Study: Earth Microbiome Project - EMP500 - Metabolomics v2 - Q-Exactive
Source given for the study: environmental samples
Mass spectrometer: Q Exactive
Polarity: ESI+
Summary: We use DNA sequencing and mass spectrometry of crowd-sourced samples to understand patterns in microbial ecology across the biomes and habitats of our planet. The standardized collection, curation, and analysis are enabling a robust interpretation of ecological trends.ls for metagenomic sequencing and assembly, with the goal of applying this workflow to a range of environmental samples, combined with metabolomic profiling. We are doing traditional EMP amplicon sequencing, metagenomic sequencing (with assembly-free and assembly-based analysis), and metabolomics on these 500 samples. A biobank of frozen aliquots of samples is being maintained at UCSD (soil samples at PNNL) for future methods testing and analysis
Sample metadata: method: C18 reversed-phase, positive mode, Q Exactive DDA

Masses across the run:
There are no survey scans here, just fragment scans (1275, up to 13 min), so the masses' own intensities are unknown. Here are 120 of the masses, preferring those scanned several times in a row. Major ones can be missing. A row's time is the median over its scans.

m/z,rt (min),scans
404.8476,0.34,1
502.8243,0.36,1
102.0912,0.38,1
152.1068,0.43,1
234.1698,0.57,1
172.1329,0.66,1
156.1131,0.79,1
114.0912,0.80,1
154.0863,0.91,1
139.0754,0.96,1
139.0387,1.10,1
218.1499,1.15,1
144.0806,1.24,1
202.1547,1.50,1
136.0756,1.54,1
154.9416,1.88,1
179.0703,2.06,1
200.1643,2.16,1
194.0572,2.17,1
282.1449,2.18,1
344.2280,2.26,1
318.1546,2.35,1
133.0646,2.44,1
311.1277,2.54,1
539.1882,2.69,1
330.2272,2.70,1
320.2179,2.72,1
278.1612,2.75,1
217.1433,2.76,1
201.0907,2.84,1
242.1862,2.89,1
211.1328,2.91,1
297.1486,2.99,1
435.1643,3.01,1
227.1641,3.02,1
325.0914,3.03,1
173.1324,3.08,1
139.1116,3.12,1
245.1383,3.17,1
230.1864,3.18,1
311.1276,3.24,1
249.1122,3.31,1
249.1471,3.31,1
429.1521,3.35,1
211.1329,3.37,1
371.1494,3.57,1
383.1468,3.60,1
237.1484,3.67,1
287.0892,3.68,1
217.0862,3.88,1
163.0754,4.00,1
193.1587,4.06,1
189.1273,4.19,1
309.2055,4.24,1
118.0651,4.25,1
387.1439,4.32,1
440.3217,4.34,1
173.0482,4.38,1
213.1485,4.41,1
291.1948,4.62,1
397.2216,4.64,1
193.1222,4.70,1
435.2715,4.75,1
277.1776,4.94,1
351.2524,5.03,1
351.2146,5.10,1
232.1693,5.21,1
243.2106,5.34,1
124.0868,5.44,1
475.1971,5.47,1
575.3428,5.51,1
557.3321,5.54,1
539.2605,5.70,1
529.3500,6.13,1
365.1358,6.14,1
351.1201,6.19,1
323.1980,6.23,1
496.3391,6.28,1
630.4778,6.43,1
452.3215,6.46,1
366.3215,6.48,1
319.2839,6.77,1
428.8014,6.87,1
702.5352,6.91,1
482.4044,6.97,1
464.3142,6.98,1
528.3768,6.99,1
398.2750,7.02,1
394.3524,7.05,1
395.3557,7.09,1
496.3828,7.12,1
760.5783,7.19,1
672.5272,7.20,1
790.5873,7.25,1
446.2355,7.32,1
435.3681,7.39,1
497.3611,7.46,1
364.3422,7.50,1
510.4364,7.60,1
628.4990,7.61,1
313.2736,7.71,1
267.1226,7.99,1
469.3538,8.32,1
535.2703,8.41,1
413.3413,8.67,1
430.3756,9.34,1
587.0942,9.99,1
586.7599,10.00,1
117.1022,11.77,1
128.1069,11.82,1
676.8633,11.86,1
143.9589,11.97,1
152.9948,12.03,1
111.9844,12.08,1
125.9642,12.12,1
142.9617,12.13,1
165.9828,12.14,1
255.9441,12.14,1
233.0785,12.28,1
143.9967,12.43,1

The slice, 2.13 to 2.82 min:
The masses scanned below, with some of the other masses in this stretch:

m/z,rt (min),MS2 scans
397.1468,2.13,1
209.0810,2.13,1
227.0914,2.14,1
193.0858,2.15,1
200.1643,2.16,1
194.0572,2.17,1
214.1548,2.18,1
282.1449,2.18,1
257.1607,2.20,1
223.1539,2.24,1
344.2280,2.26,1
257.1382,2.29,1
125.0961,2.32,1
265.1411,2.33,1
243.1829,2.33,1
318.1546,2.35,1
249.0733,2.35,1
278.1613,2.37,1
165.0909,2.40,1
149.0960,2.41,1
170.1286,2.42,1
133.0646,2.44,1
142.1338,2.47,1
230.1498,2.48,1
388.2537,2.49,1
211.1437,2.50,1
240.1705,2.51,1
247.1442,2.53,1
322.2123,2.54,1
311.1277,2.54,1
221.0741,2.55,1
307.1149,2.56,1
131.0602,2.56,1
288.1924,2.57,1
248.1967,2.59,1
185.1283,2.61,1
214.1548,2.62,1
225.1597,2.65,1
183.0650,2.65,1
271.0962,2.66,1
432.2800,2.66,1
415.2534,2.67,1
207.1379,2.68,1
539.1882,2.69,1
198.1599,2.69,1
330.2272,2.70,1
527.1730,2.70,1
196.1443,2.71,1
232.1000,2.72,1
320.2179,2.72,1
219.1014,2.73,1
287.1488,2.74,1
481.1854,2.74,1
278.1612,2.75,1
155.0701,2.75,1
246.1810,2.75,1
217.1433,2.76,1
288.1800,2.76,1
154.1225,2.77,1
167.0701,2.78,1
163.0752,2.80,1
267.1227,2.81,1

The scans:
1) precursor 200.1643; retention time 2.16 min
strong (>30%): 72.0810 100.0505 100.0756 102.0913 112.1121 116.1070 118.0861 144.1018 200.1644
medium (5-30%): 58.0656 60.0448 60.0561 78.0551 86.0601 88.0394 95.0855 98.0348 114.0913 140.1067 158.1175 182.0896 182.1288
Ion C11H22NO2+, likely [M+H]+ of C11H21NO2; structure open. Estimated probability 0.72.
Peaks:
58.0656 C3H8N+
60.0448 C2H6NO+
72.0810 C4H10N+
78.0551 C2H8NO2+
86.0601 C4H8NO+
88.0394 C3H6NO2+
95.0855 C7H11+
100.0756 C5H10NO+
102.0913 C5H12NO+ loss of C6H10O
112.1121 C7H14N+ loss of C4H8O2
114.0913 C6H12NO+ loss of C5H10O
116.1070 C6H14NO+ loss of C5H8O
118.0861 C5H12NO2+ loss of C6H10
140.1067 C8H14NO+ loss of C3H8O
144.1018 C7H14NO2+ loss of C4H8
158.1175 C8H16NO2+ loss of C3H6
200.1644 C11H22NO2+ (precursor)

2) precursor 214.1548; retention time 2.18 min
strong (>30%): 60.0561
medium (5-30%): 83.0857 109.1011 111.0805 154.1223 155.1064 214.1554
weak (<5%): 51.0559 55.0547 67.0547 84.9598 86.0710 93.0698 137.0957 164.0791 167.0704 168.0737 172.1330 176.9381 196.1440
Composition C10H20N3O2+; not identified further. Estimated probability 0.95.
Peaks:
83.0857 C6H11+
109.1011 C8H13+
111.0805 C7H11O+
154.1223 C9H16NO+ loss of CH4N2O
155.1064 C9H15O2+ loss of CH5N3
172.1330 C9H18NO2+ loss of CH2N2
196.1440 C10H18N3O+ loss of H2O
214.1554 C10H20N3O2+ (precursor)

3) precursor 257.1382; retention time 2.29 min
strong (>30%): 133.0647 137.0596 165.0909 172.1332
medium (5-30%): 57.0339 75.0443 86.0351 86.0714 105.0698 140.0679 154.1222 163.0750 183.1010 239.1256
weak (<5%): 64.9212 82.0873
Ion C13H21O5+, likely [M+H]+ of C13H20O5; structure open. Estimated probability 0.99.
Peaks:
57.0339 C3H5O+
75.0443 C3H7O2+
105.0698 C8H9+
133.0647 C9H9O+
137.0596 C8H9O2+
163.0750 C10H11O2+
165.0909 C10H13O2+ loss of C3H8O3
183.1010 C10H15O3+ loss of C3H6O2
Ranked candidates for C13H20O5 [M+H]+:
2-[4-(3-Hydroxypropyl)-2-methoxyphenoxy]-1,3-propanediol, COc1cc(CCCO)ccc1OC(CO)CO: 0.49
not listed: 0.51

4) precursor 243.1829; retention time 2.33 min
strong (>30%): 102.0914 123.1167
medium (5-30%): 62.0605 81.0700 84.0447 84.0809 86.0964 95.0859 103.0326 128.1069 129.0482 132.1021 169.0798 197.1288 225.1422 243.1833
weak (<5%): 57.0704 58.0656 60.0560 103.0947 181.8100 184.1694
Fragments with one fitting formula: 132.1021 C6H14NO2+, 128.1069 C7H14NO+, 123.1167 C9H15+, 102.0914 C5H12NO+, 95.0859 C7H11+, 86.0964 C5H12N+, 84.0809 C5H10N+, 84.0447 C4H6NO+, 81.0700 C6H9+.

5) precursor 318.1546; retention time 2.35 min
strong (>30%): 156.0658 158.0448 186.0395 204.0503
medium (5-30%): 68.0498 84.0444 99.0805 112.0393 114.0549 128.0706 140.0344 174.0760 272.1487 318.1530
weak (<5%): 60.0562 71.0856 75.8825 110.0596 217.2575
Ion C14H24NO7+, likely [M+H]+ of C14H23NO7; structure open. Estimated probability 0.98. Class: Carboxylic acids and derivatives.
Peaks:
68.0498 C4H6N+
71.0856 C5H11+
84.0444 C4H6NO+
99.0805 C6H11O+
110.0596 C6H8NO+
112.0393 C5H6NO2+
114.0549 C5H8NO2+
128.0706 C6H10NO2+
140.0344 C6H6NO3+
156.0658 C7H10NO3+
158.0448 C6H8NO4+
174.0760 C7H12NO4+
186.0395 C7H8NO5+
204.0503 C7H10NO6+
272.1487 C13H22NO5+ loss of CH2O2
318.1530 C14H24NO7+ (precursor)

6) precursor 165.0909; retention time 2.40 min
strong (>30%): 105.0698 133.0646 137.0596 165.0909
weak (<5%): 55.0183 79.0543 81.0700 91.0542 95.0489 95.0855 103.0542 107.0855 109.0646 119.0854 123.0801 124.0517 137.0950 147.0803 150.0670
Putatively Isoeugenol (C10H12O2, [M+H]+): CC=Cc1ccc(O)c(OC)c1.
Peaks:
105.0698 C8H9+ loss of C2H4O2
109.0646 C7H9O+ loss of C3H4O
133.0646 C9H9O+ loss of CH4O
137.0596 C8H9O2+ loss of C2H4
165.0909 C10H13O2+ (precursor)

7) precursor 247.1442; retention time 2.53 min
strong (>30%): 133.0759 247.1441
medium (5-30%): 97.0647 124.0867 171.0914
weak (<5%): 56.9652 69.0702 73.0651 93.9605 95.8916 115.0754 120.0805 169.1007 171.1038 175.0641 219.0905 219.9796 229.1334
Composition C14H19N2O2+; not identified further. Estimated probability 0.97.
Peaks:
69.0702 C5H9+
73.0651 C4H9O+
97.0647 C6H9O+
120.0805 C8H10N+
133.0759 C8H9N2+
171.0914 C11H11N2+ loss of C3H8O2
229.1334 C14H17N2O+ loss of H2O
247.1441 C14H19N2O2+ (precursor)

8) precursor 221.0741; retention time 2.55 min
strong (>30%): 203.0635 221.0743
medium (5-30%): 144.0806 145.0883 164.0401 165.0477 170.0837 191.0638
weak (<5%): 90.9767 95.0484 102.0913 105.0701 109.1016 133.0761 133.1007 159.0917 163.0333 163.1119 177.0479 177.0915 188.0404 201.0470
Ion C11H13N2OS+, likely [M+H]+ of C11H12N2OS; structure open. Estimated probability 0.91.
Peaks:
144.0806 C10H10N+ loss of CH3NOS
164.0401 C8H8N2S+•
165.0477 C8H9N2S+ loss of C3H4O
170.0837 C11H10N2+•
191.0638 C10H11N2S+ loss of CH2O
203.0635 C11H11N2S+ loss of H2O
221.0743 C11H13N2OS+ (precursor)

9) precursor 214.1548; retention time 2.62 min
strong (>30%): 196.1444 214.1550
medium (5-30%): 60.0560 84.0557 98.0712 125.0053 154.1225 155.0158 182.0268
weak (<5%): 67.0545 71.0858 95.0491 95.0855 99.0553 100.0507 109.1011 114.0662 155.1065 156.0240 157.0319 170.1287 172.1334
Composition C10H20N3O2+; not identified further. Estimated probability 0.95.
Peaks:
67.0545 C5H7+
71.0858 C5H11+
84.0557 C3H6N3+
95.0491 C6H7O+
95.0855 C7H11+
98.0712 C4H8N3+
99.0553 C4H7N2O+
100.0507 C3H6N3O+
109.1011 C8H13+
114.0662 C4H8N3O+
154.1225 C9H16NO+ loss of CH4N2O
155.1065 C9H15O2+ loss of CH5N3
170.1287 C8H16N3O+ loss of C2H4O
172.1334 C9H18NO2+ loss of CH2N2
196.1444 C10H18N3O+ loss of H2O
214.1550 C10H20N3O2+ (precursor)

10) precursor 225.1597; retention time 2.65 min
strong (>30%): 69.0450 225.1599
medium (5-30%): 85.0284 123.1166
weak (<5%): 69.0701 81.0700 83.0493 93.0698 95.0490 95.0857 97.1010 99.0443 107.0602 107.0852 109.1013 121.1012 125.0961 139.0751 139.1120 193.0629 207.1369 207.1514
[M+H]+ of C12H20N2O2; best candidate, uncertain: 9-(1H-imidazol-3-ium-3-yl)nonanoic acid, O=C(O)CCCCCCCC[n+]1cc[nH]c1. Estimated probability 0.52.
Peaks:
69.0450 C3H5N2+
69.0701 C5H9+
83.0493 C5H7O+
85.0284 C4H5O2+
93.0698 C7H9+
95.0490 C6H7O+
95.0857 C7H11+
107.0602 C6H7N2+
109.1013 C8H13+
121.1012 C9H13+
123.1166 C9H15+
139.0751 C8H11O2+ loss of C4H10N2
139.1120 C9H15O+ loss of C3H6N2O
225.1599 C12H21N2O2+ (precursor)
Ranked candidates for C12H21N2O2 [M+H]+:
9-(1H-imidazol-3-ium-3-yl)nonanoic acid, O=C(O)CCCCCCCC[n+]1cc[nH]c1: 0.52
not listed: 0.48

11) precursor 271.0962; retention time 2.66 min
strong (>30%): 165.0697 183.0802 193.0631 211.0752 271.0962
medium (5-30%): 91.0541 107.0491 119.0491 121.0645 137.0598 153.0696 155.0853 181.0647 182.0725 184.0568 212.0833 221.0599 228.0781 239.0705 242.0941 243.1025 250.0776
[M+H]+ of C16H14O4; a weak lead is COc1cc(C=Cc2ccc(O)c(C=O)c2)ccc1O or something close to it. Estimated probability 0.50. Class: Stilbenes.
Peaks:
91.0541 C7H7+
107.0491 C7H7O+
119.0491 C8H7O+
121.0645 C8H9O+
137.0598 C8H9O2+
153.0696 C12H9+
155.0853 C12H11+
165.0697 C13H9+
181.0647 C13H9O+ loss of C3H6O3
183.0802 C13H11O+ loss of C3H4O3
211.0752 C14H11O2+ loss of C2H4O2
212.0833 C14H12O2+•
221.0599 C15H9O2+
228.0781 C14H12O3+•
239.0705 C15H11O3+ loss of CH4O
242.0941 C15H14O3+•
271.0962 C16H15O4+ (precursor)
Ranked candidates for C16H14O4 [M+H]+:
COc1cc(C=Cc2ccc(O)c(C=O)c2)ccc1O: 0.12
COc1cc(C=Cc2ccc(O)cc2)cc(C=O)c1O (in silico): 0.05
not listed: 0.83

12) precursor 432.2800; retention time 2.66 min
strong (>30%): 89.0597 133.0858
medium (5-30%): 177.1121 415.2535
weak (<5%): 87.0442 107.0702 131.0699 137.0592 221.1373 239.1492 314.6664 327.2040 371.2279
Likely Nonaethylene glycol, OCCOCCOCCOCCOCCOCCOCCOCCOCCO (C18H38O10, [M+NH4]+). Estimated probability 0.88. Class: Organooxygen compounds.
Peaks:
89.0597 C4H9O2+ (*CCOCCO)
133.0858 C6H13O3+ (*CCOCCOCCO)
177.1121 C8H17O4+ (*CCOCCOCCOCCO)
415.2535 C18H39O10+ loss of NH3
Ranked candidates for C18H38O10 [M+NH4]+:
Nonaethylene glycol, OCCOCCOCCOCCOCCOCCOCCOCCOCCO: 0.88
not listed: 0.12

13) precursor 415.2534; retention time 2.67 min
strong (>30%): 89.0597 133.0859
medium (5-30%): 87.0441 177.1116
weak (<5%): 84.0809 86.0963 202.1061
Appears at about the same time as scan 12, and the two masses fit one molecule, C18H38O10, as [M+NH4]+ there and [M+H]+ here. Best structure, with high confidence: Nonaethylene glycol, OCCOCCOCCOCCOCCOCCOCCOCCOCCO (C18H38O10, [M+H]+). Estimated probability 0.92. Class: Organooxygen compounds.
Peaks:
87.0441 C4H7O2+
89.0597 C4H9O2+ (*CCOCCO)
133.0859 C6H13O3+ (*CCOCCOCCO)
177.1116 C8H17O4+ (*CCOCCOCCOCCO)
Ranked candidates for C18H38O10 [M+H]+:
Nonaethylene glycol, OCCOCCOCCOCCOCCOCCOCCOCCOCCO: 0.92
not listed: 0.08

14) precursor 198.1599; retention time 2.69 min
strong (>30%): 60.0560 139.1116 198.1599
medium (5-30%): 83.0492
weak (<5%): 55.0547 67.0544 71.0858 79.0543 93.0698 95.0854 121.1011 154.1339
Ion C10H20N3O+, likely [M+H]+ of C10H19N3O; structure open. Estimated probability 0.75.
Peaks:
83.0492 C5H7O+
139.1116 C9H15O+ loss of CH5N3
198.1599 C10H20N3O+ (precursor)

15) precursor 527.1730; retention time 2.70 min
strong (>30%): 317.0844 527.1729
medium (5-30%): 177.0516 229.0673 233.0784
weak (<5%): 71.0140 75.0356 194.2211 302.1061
Ion C22H32NaO13+, likely [M+Na]+ of C22H32O13; structure open. Estimated probability 0.96.
Peaks:
177.0516 C8H10NaO3+
229.0673 C8H14NaO6+
233.0784 C11H14NaO4+
317.0844 C11H18NaO9+
527.1729 C22H32NaO13+ (precursor)
Ranked candidates for C22H32O13 [M+Na]+:
CCC(=O)c1cc(OC)c(OC2OC(COC3OCC(O)(CO)C3O)C(O)C(O)C2O)c(OC)c1 (in silico): 0.15
COc1cc(C=CCO)cc(OC)c1OC1OC(COC2OCC(O)(CO)C2O)C(O)C(O)C1O: 0.04
CCC(=O)c1cc(OC)c(OC2OC(COC3(O)COCC3(O)CO)C(O)C(O)C2O)c(OC)c1 (in silico): 0.03
not listed: 0.78

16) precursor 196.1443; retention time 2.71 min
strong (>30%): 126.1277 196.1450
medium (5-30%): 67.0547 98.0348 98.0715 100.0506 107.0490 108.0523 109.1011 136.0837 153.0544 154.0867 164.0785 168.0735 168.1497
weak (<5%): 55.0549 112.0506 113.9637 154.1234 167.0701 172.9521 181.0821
Ion C10H18N3O+, likely [M+H]+ of C10H17N3O; structure open. Estimated probability 0.75.
Peaks:
67.0547 C5H7+
98.0348 C3H4N3O+ loss of C7H14
98.0715 C4H8N3+ loss of C6H10O
100.0506 C3H6N3O+ loss of C7H12
107.0490 C7H7O+ loss of C3H11N3
109.1011 C8H13+ loss of C2H5N3O
112.0506 C4H6N3O+ loss of C6H12
126.1277 C8H16N+ loss of C2H2N2O
168.1497 C9H18N3+ loss of CO
196.1450 C10H18N3O+ (precursor)

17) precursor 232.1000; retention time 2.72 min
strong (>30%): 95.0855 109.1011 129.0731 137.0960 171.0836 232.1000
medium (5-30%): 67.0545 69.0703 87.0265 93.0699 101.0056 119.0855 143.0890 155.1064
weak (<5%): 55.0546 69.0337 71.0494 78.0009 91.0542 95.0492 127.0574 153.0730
Composition C10H18NO3S+; not identified further. Estimated probability 0.99.
Peaks:
67.0545 C5H7+
69.0337 C4H5O+
69.0703 C5H9+
71.0494 C4H7O+
78.0009 CH4NOS+
87.0265 C4H7S+
93.0699 C7H9+
95.0855 C7H11+
101.0056 C4H5OS+
109.1011 C8H13+
119.0855 C9H11+
129.0731 C7H13S+
137.0960 C9H13O+ loss of CH5NO2S
143.0890 C8H15S+ loss of C2H3NO3
153.0730 C9H13S+ loss of CH5NO3
155.1064 C9H15O2+ loss of CH3NOS
171.0836 C9H15OS+ loss of CH3NO2
232.1000 C10H18NO3S+ (precursor)

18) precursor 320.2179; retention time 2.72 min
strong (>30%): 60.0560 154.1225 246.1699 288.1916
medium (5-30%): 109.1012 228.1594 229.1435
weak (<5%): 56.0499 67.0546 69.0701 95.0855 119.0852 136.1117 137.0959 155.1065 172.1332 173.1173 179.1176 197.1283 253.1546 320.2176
Best ion formula, uncertain: C14H30N3O5+. Estimated probability 0.75.
Peaks:
56.0499 C3H6N+
109.1012 C8H13+
154.1225 C9H16NO+
172.1332 C9H18NO2+
228.1594 C12H22NO3+ loss of C2H8N2O2
229.1435 C12H21O4+ loss of C2H9N3O
246.1699 C12H24NO4+ loss of C2H6N2O
288.1916 C13H26N3O4+ loss of CH4O
320.2176 C14H30N3O5+ (precursor)

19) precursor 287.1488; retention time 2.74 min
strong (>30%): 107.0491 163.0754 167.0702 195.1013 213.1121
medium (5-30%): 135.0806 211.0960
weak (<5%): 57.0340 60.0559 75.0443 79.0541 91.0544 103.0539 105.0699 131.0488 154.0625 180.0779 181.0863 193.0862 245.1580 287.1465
[M+H]+ of C14H22O6; best candidate, uncertain: COc1cc(CCCO)cc(OC)c1OC(CO)CO. Estimated probability 0.68. Class: Benzene and substituted derivatives.
Peaks:
107.0491 C7H7O+
135.0806 C9H11O+
167.0702 C9H11O3+
193.0862 C11H13O3+
195.1013 C11H15O3+ loss of C3H8O3
211.0960 C11H15O4+ loss of C3H8O2
213.1121 C11H17O4+ loss of C3H6O2
287.1465 C14H23O6+ (precursor)
Ranked candidates for C14H22O6 [M+H]+:
COc1cc(CCCO)cc(OC)c1OC(CO)CO: 0.68
not listed: 0.32

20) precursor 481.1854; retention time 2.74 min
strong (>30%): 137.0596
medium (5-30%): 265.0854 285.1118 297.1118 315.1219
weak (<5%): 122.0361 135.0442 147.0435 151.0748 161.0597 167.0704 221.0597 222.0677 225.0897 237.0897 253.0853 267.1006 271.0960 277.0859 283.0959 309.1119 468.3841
Best ion formula, uncertain: C27H29O8+. Estimated probability 0.86.
Peaks:
137.0596 C8H9O2+
265.0854 C17H13O3+
285.1118 C17H17O4+
297.1118 C18H17O4+
315.1219 C18H19O5+

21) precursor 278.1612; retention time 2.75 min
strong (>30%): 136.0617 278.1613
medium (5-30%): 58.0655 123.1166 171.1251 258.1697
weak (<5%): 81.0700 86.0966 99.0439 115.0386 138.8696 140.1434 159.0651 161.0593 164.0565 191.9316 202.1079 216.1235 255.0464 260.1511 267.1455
Mass differences fit H2O to 260.1511. Formula candidates: C13H20N5O2+, score 0.89. Top candidate: [M+H]+ of C13H19N5O2. Under C13H20N5O2+: assigned product ions: 260.1511 C13H18N5O+, 216.1235 C11H14N5+, 202.1079 C10H12N5+, 164.0565 C6H6N5O+, 161.0593 C10H9O2+, 140.1434 C9H18N+, 136.0617 C5H6N5+, 123.1166 C9H15+, 99.0439 C5H7O2+, 86.0966 C5H12N+, 81.0700 C6H9+, 58.0655 C3H8N+.

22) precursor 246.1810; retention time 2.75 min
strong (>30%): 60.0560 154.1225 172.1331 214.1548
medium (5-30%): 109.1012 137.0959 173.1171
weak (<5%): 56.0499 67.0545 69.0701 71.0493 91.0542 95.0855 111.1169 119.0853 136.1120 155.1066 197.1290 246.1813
Ion C11H24N3O3+, likely [M+H]+ of C11H23N3O3; structure open. Estimated probability 0.86.
Peaks:
109.1012 C8H13+
137.0959 C9H13O+
154.1225 C9H16NO+ loss of C2H8N2O2
172.1331 C9H18NO2+ loss of C2H6N2O
173.1171 C9H17O3+ loss of C2H7N3
214.1548 C10H20N3O2+ loss of CH4O
246.1813 C11H24N3O3+ (precursor)

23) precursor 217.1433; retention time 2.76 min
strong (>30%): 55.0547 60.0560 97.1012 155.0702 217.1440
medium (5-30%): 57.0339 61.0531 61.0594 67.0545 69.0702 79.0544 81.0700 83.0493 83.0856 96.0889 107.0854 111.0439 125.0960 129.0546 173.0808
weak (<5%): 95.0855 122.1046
Tentatively the lipid MG 8:1 (C11H20O4, [M+H]+). Estimated probability 0.53.
Peaks:
55.0547 C4H7+
57.0339 C3H5O+
67.0545 C5H7+
69.0702 C5H9+
79.0544 C6H7+
81.0700 C6H9+
83.0493 C5H7O+
83.0856 C6H11+
95.0855 C7H11+
97.1012 C7H13+
107.0854 C8H11+
111.0439 C6H7O2+
125.0960 C8H13O+ loss of C3H8O3
129.0546 C6H9O3+ loss of C5H12O
155.0702 C8H11O3+
173.0808 C8H13O4+ loss of C3H8
217.1440 C11H21O4+ (precursor)

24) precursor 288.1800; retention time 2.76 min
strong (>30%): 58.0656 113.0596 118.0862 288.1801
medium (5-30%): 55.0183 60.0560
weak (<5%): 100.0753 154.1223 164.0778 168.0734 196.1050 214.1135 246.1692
Best ion formula, uncertain: C14H26NO5+. Estimated probability 0.68.
Peaks:
55.0183 C3H3O+
58.0656 C3H8N+
113.0596 C6H9O2+
118.0862 C5H12NO2+
288.1801 C14H26NO5+ (precursor)

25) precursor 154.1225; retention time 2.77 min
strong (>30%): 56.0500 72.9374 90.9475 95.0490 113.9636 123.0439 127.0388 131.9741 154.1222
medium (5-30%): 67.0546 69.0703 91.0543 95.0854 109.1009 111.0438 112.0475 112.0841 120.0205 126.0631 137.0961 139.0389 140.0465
Best ion formula, uncertain: C9H16NO+. A better scan would help confirm this. Much of the strong signal is not assigned to this ion.

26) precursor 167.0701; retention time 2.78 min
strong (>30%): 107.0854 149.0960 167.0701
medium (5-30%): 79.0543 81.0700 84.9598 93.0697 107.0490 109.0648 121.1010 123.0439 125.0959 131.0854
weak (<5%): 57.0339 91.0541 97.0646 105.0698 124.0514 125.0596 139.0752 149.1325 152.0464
Ion C9H11O3+, likely [M+H]+ of C9H10O3; structure open. Estimated probability 0.83.
Peaks:
57.0339 C3H5O+
79.0543 C6H7+ loss of C3H4O3
81.0700 C6H9+ loss of C3H2O3
91.0541 C7H7+ loss of C2H4O3
93.0697 C7H9+ loss of C2H2O3
97.0646 C6H9O+ loss of C3H2O2
105.0698 C8H9+ loss of CH2O3
107.0490 C7H7O+ loss of C2H4O2
109.0648 C7H9O+ loss of C2H2O2
123.0439 C7H7O2+ loss of C2H4O
125.0596 C7H9O2+ loss of C2H2O
139.0752 C8H11O2+ loss of CO
167.0701 C9H11O3+ (precursor)

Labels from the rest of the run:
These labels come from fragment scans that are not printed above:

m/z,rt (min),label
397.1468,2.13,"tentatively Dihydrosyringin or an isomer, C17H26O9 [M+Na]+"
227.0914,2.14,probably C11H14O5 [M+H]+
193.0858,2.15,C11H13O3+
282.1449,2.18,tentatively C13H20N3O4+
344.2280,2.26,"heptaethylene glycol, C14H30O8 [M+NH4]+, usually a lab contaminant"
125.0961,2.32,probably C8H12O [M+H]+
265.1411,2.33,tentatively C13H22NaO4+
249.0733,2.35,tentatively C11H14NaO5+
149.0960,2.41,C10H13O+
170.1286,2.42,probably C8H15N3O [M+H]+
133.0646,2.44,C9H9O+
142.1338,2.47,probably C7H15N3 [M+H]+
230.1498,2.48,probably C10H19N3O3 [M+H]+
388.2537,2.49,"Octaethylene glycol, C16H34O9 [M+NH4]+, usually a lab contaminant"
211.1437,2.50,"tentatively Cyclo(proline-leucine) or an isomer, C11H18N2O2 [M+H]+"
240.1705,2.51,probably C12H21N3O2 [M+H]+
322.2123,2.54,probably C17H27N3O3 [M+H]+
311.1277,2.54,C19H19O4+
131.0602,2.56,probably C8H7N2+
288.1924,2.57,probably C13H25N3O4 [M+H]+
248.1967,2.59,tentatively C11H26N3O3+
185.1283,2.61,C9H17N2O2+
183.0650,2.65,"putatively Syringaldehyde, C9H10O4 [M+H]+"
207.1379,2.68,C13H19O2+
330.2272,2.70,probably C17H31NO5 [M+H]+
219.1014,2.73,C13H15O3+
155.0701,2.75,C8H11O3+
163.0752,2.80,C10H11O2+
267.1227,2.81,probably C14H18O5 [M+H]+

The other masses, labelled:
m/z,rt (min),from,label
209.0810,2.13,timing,probably [M+H-H2O]+ of the molecule that gives 227.0914 (C11H14O5)
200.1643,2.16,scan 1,probably C11H21NO2 [M+H]+
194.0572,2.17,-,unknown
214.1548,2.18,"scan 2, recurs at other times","C10H20N3O2+ (perhaps background, or a peak's tail)"
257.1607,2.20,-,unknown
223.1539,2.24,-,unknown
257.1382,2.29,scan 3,probably C13H20O5 [M+H]+
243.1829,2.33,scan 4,unknown
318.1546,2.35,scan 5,probably C14H23NO7 [M+H]+
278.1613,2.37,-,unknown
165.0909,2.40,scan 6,"putatively Isoeugenol, C10H12O2 [M+H]+"
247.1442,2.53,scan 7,C14H19N2O2+
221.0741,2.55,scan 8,probably C11H12N2OS [M+H]+
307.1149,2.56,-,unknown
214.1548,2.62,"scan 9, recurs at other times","C10H20N3O2+ (perhaps background, or a peak's tail)"
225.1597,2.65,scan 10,"tentatively 9-(1H-imidazol-3-ium-3-yl)nonanoic acid, C12H20N2O2 [M+H]+"
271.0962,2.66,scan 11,"tentatively COc1cc(C=Cc2ccc(O)c(C=O)c2)ccc1O or an isomer, C16H14O4 [M+H]+"
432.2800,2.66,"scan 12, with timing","probably [M+NH4]+ of the molecule that gives 415.2534 (Nonaethylene glycol), usually a lab contaminant"
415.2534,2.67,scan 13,"Nonaethylene glycol, C18H38O10 [M+H]+, usually a lab contaminant"
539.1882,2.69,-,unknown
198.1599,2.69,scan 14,probably C10H19N3O [M+H]+
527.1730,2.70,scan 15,probably C22H32O13 [M+Na]+
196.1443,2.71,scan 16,probably C10H17N3O [M+H]+
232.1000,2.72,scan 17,C10H18NO3S+
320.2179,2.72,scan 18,tentatively C14H30N3O5+
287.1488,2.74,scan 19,"tentatively COc1cc(CCCO)cc(OC)c1OC(CO)CO, C14H22O6 [M+H]+"
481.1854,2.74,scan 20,tentatively C27H29O8+
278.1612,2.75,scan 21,unknown
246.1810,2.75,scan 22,probably C11H23N3O3 [M+H]+
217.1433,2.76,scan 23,"tentatively MG 8:1, C11H20O4 [M+H]+"
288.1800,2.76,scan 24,tentatively C14H26NO5+
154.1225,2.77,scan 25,tentatively C9H16NO+ (the spectrum may be mixed)
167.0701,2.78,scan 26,probably C9H10O3 [M+H]+

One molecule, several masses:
- At 2.14 min, 2 masses probably come from one molecule, C11H14O5: 227.0914 [M+H]+ and 209.0810 [M+H-H2O]+.
- At 2.67 min, 2 masses probably come from one molecule, Nonaethylene glycol (C18H38O10), usually a lab contaminant: 415.2534 [M+H]+ and 432.2800 [M+NH4]+.